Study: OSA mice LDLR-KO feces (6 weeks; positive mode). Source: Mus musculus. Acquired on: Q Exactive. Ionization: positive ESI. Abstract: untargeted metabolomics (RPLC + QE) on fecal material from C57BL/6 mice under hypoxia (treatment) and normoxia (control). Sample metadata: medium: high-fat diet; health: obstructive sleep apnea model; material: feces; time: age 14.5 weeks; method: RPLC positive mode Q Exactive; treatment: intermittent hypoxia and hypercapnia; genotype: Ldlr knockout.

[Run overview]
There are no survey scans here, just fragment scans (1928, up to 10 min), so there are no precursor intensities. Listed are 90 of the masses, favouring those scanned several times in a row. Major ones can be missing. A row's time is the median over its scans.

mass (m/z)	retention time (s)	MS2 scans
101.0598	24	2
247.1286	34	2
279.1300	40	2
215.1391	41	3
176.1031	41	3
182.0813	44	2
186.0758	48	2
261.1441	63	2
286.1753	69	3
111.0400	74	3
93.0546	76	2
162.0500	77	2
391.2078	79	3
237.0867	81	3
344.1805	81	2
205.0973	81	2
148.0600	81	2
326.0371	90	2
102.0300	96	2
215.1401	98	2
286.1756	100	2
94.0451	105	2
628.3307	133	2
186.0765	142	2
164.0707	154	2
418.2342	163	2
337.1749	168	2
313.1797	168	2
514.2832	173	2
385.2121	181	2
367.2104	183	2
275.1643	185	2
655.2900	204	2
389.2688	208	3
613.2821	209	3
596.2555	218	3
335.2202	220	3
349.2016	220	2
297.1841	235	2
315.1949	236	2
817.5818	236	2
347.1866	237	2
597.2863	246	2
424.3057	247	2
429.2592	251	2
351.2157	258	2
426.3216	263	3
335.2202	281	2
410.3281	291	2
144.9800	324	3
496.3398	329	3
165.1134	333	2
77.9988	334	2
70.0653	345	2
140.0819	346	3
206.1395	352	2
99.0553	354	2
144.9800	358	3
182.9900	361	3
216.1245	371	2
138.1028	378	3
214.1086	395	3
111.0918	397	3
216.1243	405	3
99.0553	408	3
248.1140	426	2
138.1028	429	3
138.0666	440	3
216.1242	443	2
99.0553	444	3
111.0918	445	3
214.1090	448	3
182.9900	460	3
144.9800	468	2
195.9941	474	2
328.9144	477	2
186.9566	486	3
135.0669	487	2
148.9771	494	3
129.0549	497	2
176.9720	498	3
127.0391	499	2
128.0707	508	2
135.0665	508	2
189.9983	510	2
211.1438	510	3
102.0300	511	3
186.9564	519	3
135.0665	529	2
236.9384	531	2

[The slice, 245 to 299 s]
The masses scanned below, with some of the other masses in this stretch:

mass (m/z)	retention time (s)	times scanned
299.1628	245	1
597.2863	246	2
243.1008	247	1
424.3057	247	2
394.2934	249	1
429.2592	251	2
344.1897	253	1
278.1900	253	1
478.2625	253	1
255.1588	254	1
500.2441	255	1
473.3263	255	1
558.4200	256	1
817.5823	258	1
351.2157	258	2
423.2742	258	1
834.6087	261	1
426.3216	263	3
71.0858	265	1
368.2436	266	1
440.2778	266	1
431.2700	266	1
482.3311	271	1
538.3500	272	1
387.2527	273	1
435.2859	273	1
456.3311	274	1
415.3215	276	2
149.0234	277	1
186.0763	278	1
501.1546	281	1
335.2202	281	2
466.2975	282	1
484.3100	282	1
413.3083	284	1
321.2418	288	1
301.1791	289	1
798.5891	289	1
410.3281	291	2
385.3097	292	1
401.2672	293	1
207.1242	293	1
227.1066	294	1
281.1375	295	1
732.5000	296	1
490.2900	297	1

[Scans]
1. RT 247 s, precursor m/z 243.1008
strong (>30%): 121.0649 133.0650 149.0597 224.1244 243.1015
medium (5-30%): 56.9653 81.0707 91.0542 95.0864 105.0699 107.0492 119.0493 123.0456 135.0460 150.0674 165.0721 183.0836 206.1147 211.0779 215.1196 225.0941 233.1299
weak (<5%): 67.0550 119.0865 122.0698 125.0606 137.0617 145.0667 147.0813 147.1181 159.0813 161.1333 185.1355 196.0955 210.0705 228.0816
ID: [M+H]+ of C15H14O3; probably Pinostilbene, COc1cc(O)cc(C=Cc2ccc(O)cc2)c1 or a near isomer.
Chance of each structure for C15H14O3 [M+H]+:
  Pinostilbene, COc1cc(O)cc(C=Cc2ccc(O)cc2)c1: 36%
  3-[2-(2-hydroxyphenyl)ethenyl]-5-methoxyphenol, COc1cc(O)cc(C=Cc2ccccc2O)c1: 11%
  Desoxyrhapontigenin, COc1ccc(C=Cc2cc(O)cc(O)c2)cc1: 5%
  3-[(E)-2-(3-hydroxyphenyl)ethenyl]-5-methoxyphenol, COc1cc(O)cc(C=Cc2cccc(O)c2)c1: 3%
  none of these: 45%
Annotated peaks:
  67.0550: C5H7+
  81.0707: C6H9+
  91.0542: C7H7+
  95.0864: C7H11+
  105.0699: C8H9+
  107.0492: C7H7O+
  119.0493: C8H7O+
  119.0865: C9H11+
  121.0649: C8H9O+
  125.0606: C7H9O2+
  133.0650: C9H9O+
  147.0813: C10H11O+
  149.0597: C9H9O2+
  150.0674: C9H10O2+•
  159.0813: C11H11O+
  243.1015: C15H15O3+ (precursor)

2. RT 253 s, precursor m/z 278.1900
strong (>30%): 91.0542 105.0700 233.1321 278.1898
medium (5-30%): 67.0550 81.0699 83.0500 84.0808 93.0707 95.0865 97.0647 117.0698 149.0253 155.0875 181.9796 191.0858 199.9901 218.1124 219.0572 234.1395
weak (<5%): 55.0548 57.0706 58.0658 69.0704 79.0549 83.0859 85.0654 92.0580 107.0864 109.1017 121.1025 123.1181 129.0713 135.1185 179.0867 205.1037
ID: The ion is C20H24N+.
Annotated peaks:
  55.0548: C4H7+
  57.0706: C4H9+
  58.0658: C3H8N+
  67.0550: C5H7+
  69.0704: C5H9+
  79.0549: C6H7+
  81.0699: C6H9+
  83.0859: C6H11+
  84.0808: C5H10N+
  91.0542: C7H7+
  93.0707: C7H9+
  95.0865: C7H11+
  105.0700: C8H9+
  107.0864: C8H11+
  109.1017: C8H13+
  117.0698: C9H9+
  179.0867: C14H11+
  191.0858: C15H11+
  233.1321: C18H17+
  234.1395: C18H18+•
  278.1898: C20H24N+ (precursor)

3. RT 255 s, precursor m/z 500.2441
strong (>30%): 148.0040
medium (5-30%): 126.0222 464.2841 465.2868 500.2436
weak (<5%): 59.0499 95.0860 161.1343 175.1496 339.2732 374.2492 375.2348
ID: The ion is C26H39NNaO5S+. Another ion of the same compound would help confirm this.
Annotated peaks:
  126.0222: C2H8NO3S+
  500.2436: C26H39NNaO5S+ (precursor)

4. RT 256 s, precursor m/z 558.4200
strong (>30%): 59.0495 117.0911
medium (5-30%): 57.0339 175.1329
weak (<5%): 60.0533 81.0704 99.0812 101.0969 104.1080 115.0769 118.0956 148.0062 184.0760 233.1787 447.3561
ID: [M+NH4]+ of C27H56O10, probably PPG (9), CC(O)COC(C)COC(C)COC(C)COC(C)COC(C)COC(C)COC(C)COC(C)CO. Likely class: Organooxygen compounds.
Chance of each structure for C27H56O10 [M+NH4]+:
  PPG (9), CC(O)COC(C)COC(C)COC(C)COC(C)COC(C)COC(C)COC(C)COC(C)CO: 87%
  none of these: 13%
Annotated peaks:
  57.0339: C3H5O+
  59.0495: C3H7O+
  117.0911: C6H13O2+
  175.1329: C9H19O3+

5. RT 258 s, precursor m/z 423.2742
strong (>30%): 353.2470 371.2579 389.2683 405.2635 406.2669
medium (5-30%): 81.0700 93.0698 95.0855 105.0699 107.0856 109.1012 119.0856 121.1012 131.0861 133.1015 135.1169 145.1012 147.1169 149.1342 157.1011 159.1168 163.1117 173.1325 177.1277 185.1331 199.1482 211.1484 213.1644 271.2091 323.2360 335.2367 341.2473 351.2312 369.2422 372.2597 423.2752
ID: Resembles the [M+H]+ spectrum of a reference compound (CC(CCC(=O)O)C1CCC2C3C(=O)C(O)C4CC(O)CCC4(C)C3CCC12C, m/z 407.2792); the precursor differs by +O. Ion C24H39O6+, neutral C24H38O6. The formula is firmer than the structure.
Annotated peaks:
  81.0700: C6H9+
  93.0698: C7H9+
  95.0855: C7H11+
  105.0699: C8H9+
  107.0856: C8H11+
  109.1012: C8H13+
  119.0856: C9H11+
  121.1012: C9H13+
  131.0861: C10H11+
  133.1015: C10H13+
  135.1169: C10H15+
  145.1012: C11H13+
  147.1169: C11H15+
  157.1011: C12H13+
  159.1168: C12H15+
  163.1117: C11H15O+
  173.1325: C13H17+
  177.1277: C12H17O+
  185.1331: C14H17+
  199.1482: C15H19+
  211.1484: C16H19+
  323.2360: C23H31O+
  341.2473: C23H33O2+
  351.2312: C24H31O2+
  369.2422: C24H33O3+
  405.2635: C24H37O5+
  423.2752: C24H39O6+ (precursor)

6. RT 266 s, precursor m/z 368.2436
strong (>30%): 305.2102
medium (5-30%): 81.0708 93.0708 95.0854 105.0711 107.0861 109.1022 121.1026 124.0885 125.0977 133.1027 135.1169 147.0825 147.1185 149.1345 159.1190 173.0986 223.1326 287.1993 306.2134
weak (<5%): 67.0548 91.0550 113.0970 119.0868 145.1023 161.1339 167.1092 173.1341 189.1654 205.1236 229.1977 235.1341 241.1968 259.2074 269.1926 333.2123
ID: C20H34NO5+; most likely C20H30O5 as [M+NH4]+. No structure assigned.
Annotated peaks:
  67.0548: C5H7+
  81.0708: C6H9+
  93.0708: C7H9+
  95.0854: C7H11+
  107.0861: C8H11+
  109.1022: C8H13+
  135.1169: C10H15+
  223.1326: C13H19O3+
  235.1341: C14H19O3+
  287.1993: C19H27O2+
  305.2102: C19H29O3+

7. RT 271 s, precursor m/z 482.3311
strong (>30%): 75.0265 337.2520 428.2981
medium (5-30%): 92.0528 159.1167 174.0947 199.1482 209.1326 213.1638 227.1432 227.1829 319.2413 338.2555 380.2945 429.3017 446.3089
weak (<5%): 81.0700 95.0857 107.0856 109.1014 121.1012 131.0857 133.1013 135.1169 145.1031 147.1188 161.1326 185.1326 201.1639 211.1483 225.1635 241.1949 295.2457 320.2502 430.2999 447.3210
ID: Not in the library, but it fragments like Met-CA (CSCCC(NC(=O)CCC(C)C1CCC2C3C(O)CC4CC(O)CCC4(C)C3CC(O)C12C)C(=O)O) offset by -58.0055 = -C2H2O2. That gives C27H47NO4S ([M+H]+). The link is tentative.
Annotated peaks:
  75.0265: C3H7S+
  92.0528: C3H10NS+
  107.0856: C8H11+
  121.1012: C9H13+
  159.1167: C12H15+
  161.1326: C12H17+
  174.0947: C8H16NOS+
  185.1326: C14H17+
  199.1482: C15H19+
  201.1639: C15H21+
  209.1326: C16H17+
  211.1483: C16H19+
  213.1638: C16H21+
  225.1635: C17H21+
  227.1432: C16H19O+
  227.1829: C14H27S+
  241.1949: C18H25+
  295.2457: C19H35S+
  319.2413: C24H31+
  337.2520: C24H33O+
  380.2945: C26H38NO+
  428.2981: C27H42NOS+
  446.3089: C27H44NO2S+

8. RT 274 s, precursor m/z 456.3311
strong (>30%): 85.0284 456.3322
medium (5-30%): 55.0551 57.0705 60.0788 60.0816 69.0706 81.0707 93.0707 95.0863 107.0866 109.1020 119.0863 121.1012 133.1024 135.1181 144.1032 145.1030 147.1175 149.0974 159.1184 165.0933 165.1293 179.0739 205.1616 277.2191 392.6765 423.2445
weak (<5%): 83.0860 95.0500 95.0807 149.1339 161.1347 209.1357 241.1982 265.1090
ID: Lipid: CAR 18:2;O2 (C25H45NO6, [M+H]+).
Annotated peaks:
  55.0551: C4H7+
  57.0705: C4H9+
  60.0816: C3H10N+
  69.0706: C5H9+
  81.0707: C6H9+
  83.0860: C6H11+
  85.0284: C4H5O2+
  93.0707: C7H9+
  95.0500: C6H7O+
  95.0863: C7H11+
  107.0866: C8H11+
  109.1020: C8H13+
  119.0863: C9H11+
  121.1012: C9H13+
  147.1175: C11H15+
  456.3322: C25H46NO6+ (precursor)

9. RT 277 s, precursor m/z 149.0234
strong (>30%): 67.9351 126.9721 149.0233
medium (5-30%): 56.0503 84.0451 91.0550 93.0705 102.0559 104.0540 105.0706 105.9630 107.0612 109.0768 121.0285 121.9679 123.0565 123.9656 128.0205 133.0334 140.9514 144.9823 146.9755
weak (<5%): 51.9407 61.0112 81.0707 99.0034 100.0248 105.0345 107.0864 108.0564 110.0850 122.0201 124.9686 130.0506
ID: Tentative composition C8H5O3+. Some main peaks are unassigned, so the spectrum may be mixed.

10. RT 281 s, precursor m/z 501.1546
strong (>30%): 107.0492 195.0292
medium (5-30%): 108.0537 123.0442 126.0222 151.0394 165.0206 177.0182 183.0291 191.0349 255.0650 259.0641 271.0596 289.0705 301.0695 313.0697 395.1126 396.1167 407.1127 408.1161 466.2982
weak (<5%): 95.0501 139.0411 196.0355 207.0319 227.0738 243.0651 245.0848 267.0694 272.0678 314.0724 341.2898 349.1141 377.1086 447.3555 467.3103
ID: C29H25O8+; most likely C29H24O8 as [M+H]+. No structure assigned. Likely class: Diarylheptanoids.
Chance of each structure for C29H24O8 [M+H]+:
  gericudranin D, O=C1c2c(O)c(Cc3ccc(O)cc3)c(O)c(Cc3ccc(O)cc3)c2OC(c2ccc(O)cc2)C1O: 13%
  none of these: 87%
Annotated peaks:
  107.0492: C7H7O+
  123.0442: C7H7O2+
  151.0394: C8H7O3+
  177.0182: C9H5O4+
  183.0291: C8H7O5+
  191.0349: C10H7O4+
  195.0292: C9H7O5+
  243.0651: C14H11O4+
  255.0650: C15H11O4+
  271.0596: C15H11O5+
  289.0705: C15H13O6+
  301.0695: C16H13O6+
  313.0697: C17H13O6+
  395.1126: C22H19O7+
  407.1127: C23H19O7+

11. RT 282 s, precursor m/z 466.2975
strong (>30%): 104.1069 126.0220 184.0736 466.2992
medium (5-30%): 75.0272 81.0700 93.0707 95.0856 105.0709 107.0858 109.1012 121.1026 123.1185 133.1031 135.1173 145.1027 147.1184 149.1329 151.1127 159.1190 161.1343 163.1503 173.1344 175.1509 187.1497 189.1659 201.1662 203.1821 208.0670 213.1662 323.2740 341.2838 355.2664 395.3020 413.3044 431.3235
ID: Precursor ion composition C26H44NO4S+; no structure assigned.
Annotated peaks:
  75.0272: C3H7S+
  81.0700: C6H9+
  93.0707: C7H9+
  95.0856: C7H11+
  104.1069: C5H14NO+
  105.0709: C8H9+
  107.0858: C8H11+
  109.1012: C8H13+
  126.0220: C2H8NO3S+
  135.1173: C10H15+
  149.1329: C11H17+
  151.1127: C10H15O+
  175.1509: C10H23S+
  201.1662: C12H25S+
  203.1821: C12H27S+
  213.1662: C13H25S+
  323.2740: C24H35+
  341.2838: C24H37O+
  355.2664: C21H39O2S+
  395.3020: C23H41NO4+•
  466.2992: C26H44NO4S+ (precursor)

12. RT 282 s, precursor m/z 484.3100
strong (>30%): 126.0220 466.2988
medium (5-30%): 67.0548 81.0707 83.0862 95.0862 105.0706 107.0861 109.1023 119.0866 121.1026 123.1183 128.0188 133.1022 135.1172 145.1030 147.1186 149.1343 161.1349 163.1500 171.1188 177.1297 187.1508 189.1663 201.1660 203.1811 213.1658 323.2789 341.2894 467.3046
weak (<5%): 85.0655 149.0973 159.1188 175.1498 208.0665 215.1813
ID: C26H45NO5S, [M+H]+: Taurolithocholic acid or an isomer (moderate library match). CC(CCC(=O)NCCS(=O)(=O)O)C1CCC2C3CCC4CC(O)CCC4(C)C3CCC12C. Compound class: Lipids and lipid-like molecules > Steroids and steroid derivatives.
Annotated peaks:
  67.0548: C5H7+
  81.0707: C6H9+
  83.0862: C6H11+
  85.0655: C5H9O+
  95.0862: C7H11+
  107.0861: C8H11+
  126.0220: C2H8NO3S+
  133.1022: C10H13+
  135.1172: C10H15+
  161.1349: C9H21S+
  177.1297: C9H21OS+
  187.1508: C11H23S+
  189.1663: C11H25S+
  201.1660: C12H25S+
  213.1658: C13H25S+
  323.2789: C21H39S+
  341.2894: C21H41OS+
  466.2988: C26H44NO4S+

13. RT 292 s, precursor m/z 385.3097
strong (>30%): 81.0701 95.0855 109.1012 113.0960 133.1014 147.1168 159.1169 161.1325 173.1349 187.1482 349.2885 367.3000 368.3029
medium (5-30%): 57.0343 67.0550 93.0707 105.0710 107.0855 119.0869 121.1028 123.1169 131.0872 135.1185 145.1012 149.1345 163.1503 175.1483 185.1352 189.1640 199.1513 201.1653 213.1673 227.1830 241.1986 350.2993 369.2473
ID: The ion is C26H41O2+. Likely class: Steroids and steroid derivatives.
Annotated peaks:
  57.0343: C3H5O+
  67.0550: C5H7+
  81.0701: C6H9+
  93.0707: C7H9+
  95.0855: C7H11+
  105.0710: C8H9+
  107.0855: C8H11+
  109.1012: C8H13+
  113.0960: C7H13O+
  123.1169: C9H15+
  133.1014: C10H13+
  145.1012: C11H13+
  147.1168: C11H15+
  159.1169: C12H15+
  161.1325: C12H17+
  175.1483: C13H19+
  187.1482: C14H19+
  189.1640: C14H21+
  349.2885: C26H37+
  367.3000: C26H39O+

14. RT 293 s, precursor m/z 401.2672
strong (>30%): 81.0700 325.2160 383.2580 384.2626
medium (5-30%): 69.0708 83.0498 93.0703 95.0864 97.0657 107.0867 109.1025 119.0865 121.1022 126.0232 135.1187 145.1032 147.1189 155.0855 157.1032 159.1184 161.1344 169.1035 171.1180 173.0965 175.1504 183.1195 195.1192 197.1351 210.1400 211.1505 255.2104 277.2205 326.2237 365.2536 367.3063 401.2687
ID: The ion is C25H37O4+.
Chance of each structure for C25H36O4 [M+H]+:
  Neocyclocitrinol C, CC(=CC(O)C(C)O)C1CCC2C3=CC(=O)C4CC(=CCC(O)C4)C3CCC12C: 10%
  Cyclocitrinol, CC(O)C=CC(C)(O)C1CCC2C3=CC(=O)C4CC(=CCC(O)C4)C3CCC21C: 9%
  Isocyclocitrinol B, CC=CC(O)C(C)(O)C1CCC2C3=CC(=O)C4CC(=CCC(O)C4)C3CCC21C: 5%
  none of these: 76%
Annotated peaks:
  69.0708: C5H9+
  81.0700: C6H9+
  83.0498: C5H7O+
  93.0703: C7H9+
  95.0864: C7H11+
  97.0657: C6H9O+
  119.0865: C9H11+
  121.1022: C9H13+
  155.0855: C12H11+
  171.1180: C13H15+
  173.0965: C12H13O+
  210.1400: C16H18+•
  255.2104: C19H27+
  325.2160: C22H29O2+
  326.2237: C22H30O2+•
  383.2580: C25H35O3+
  401.2687: C25H37O4+ (precursor)

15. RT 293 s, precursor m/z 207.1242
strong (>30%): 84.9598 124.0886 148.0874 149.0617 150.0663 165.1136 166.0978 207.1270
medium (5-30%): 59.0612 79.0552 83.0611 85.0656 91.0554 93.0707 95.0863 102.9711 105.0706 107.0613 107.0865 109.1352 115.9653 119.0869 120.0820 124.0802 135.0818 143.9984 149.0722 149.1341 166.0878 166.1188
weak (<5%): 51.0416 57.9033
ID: Tentative composition C10H15N4O+. The call may need more than this one scan.
Annotated peaks:
  59.0612: C2H7N2+
  79.0552: C6H7+
  83.0611: C4H7N2+
  85.0656: C5H9O+
  93.0707: C7H9+
  95.0863: C7H11+
  105.0706: C8H9+
  107.0613: C6H7N2+
  107.0865: C8H11+
  148.0874: C8H10N3+
  150.0663: C7H8N3O+
  165.1136: C8H13N4+
  166.0978: C8H12N3O+

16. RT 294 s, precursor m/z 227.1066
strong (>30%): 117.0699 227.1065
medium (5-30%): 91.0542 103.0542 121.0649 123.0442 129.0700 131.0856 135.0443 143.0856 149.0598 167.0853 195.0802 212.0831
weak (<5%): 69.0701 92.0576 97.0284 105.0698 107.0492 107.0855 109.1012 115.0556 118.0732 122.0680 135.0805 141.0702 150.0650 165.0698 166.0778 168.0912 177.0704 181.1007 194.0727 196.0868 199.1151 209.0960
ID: The ion is C15H15O2+. Likely class: Stilbenes.
Annotated peaks:
  69.0701: C5H9+
  91.0542: C7H7+
  97.0284: C5H5O2+
  103.0542: C8H7+
  105.0698: C8H9+
  107.0492: C7H7O+
  107.0855: C8H11+
  117.0699: C9H9+
  121.0649: C8H9O+
  123.0442: C7H7O2+
  129.0700: C10H9+
  131.0856: C10H11+
  135.0443: C8H7O2+
  135.0805: C9H11O+
  141.0702: C11H9+
  143.0856: C11H11+
  149.0598: C9H9O2+
  165.0698: C13H9+
  167.0853: C13H11+
  177.0704: C14H9+
  181.1007: C14H13+
  194.0727: C14H10O+•
  195.0802: C14H11O+
  209.0960: C15H13O+
  212.0831: C14H12O2+•
  227.1065: C15H15O2+ (precursor)

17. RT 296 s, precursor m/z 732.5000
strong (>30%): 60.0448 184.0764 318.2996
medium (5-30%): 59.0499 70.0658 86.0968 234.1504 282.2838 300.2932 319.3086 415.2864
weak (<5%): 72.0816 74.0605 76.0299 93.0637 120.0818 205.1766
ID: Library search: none. Formula: undetermined. Low-mass fragments fit 86.0968 C5H12N+, 70.0658 C4H8N+, 60.0448 C2H6NO+, 59.0499 C3H7O+.

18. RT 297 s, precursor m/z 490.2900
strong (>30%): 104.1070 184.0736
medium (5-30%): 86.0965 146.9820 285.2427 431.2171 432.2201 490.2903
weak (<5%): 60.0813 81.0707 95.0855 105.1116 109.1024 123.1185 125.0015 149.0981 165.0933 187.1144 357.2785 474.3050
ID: Lipid LPC 14:0 (C22H46NO7P, [M+Na]+), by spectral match. (lysophosphatidylcholine).
Annotated peaks:
  60.0813: C3H10N+
  81.0707: C6H9+
  86.0965: C5H12N+
  95.0855: C7H11+
  104.1070: C5H14NO+
  146.9820: C2H5NaO4P+
  285.2427: C17H33O3+
  431.2171: C19H37NaO7P+
  490.2903: C22H46NNaO7P+ (precursor)

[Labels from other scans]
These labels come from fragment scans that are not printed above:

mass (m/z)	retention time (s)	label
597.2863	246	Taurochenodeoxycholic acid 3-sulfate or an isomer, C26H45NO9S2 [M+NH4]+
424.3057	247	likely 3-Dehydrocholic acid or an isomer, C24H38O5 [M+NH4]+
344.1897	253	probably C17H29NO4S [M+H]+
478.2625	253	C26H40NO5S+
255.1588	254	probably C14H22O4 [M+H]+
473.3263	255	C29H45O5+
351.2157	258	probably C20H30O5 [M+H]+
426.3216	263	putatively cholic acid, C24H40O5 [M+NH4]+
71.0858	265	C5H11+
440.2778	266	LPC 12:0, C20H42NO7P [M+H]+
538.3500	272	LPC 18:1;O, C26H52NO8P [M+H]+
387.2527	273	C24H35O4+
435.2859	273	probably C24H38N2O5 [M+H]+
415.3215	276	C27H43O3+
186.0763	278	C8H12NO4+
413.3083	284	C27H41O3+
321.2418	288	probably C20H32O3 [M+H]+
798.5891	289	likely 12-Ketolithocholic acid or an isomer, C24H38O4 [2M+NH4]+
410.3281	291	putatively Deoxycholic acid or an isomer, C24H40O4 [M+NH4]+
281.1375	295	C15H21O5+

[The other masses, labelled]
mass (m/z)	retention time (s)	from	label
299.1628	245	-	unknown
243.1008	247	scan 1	likely Pinostilbene or an isomer, C15H14O3 [M+H]+
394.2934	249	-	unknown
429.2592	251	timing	probably [M+Na]+ of the molecule that gives 424.3057 (likely 3-Dehydrocholic acid or an isomer)
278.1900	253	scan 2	C20H24N+
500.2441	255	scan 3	probably C26H39NNaO5S+
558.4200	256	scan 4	likely PPG (9), C27H56O10 [M+NH4]+, usually a lab contaminant
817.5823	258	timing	probably [2M+H]+ of the molecule that gives 426.3216 (putatively cholic acid)
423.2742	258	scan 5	probably C24H38O6 [M+H]+
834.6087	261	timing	probably [2M+NH4]+ of the molecule that gives 426.3216 (putatively cholic acid)
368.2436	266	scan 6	probably C20H30O5 [M+NH4]+
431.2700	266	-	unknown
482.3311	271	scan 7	probably C27H47NO4S [M+H]+
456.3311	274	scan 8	CAR 18:2;O2, C25H45NO6 [M+H]+
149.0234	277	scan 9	tentatively C8H5O3+ (the spectrum may be mixed)
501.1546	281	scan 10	probably C29H24O8 [M+H]+
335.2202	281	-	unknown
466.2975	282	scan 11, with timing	probably [M+H-H2O]+ of the molecule that gives 484.3100 (tentatively Taurolithocholic acid or an isomer)
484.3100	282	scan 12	tentatively Taurolithocholic acid or an isomer, C26H45NO5S [M+H]+
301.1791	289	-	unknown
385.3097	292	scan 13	C26H41O2+
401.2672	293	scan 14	C25H37O4+
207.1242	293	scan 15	tentatively C10H15N4O+
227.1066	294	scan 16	C15H15O2+
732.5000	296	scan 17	unknown
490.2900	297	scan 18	putatively LPC 14:0, C22H46NO7P [M+Na]+

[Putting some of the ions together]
- At 247 s, 2 masses probably come from one molecule, likely 3-Dehydrocholic acid or an isomer (C24H38O5): 424.3057 [M+NH4]+ and 429.2592 [M+Na]+.
- At 263 s, 3 masses probably come from one molecule, putatively cholic acid (C24H40O5): 426.3216 [M+NH4]+, 817.5823 [2M+H]+ and 834.6087 [2M+NH4]+.
- At 282 s, 2 masses probably come from one molecule, tentatively Taurolithocholic acid or an isomer (C26H45NO5S): 484.3100 [M+H]+ and 466.2975 [M+H-H2O]+.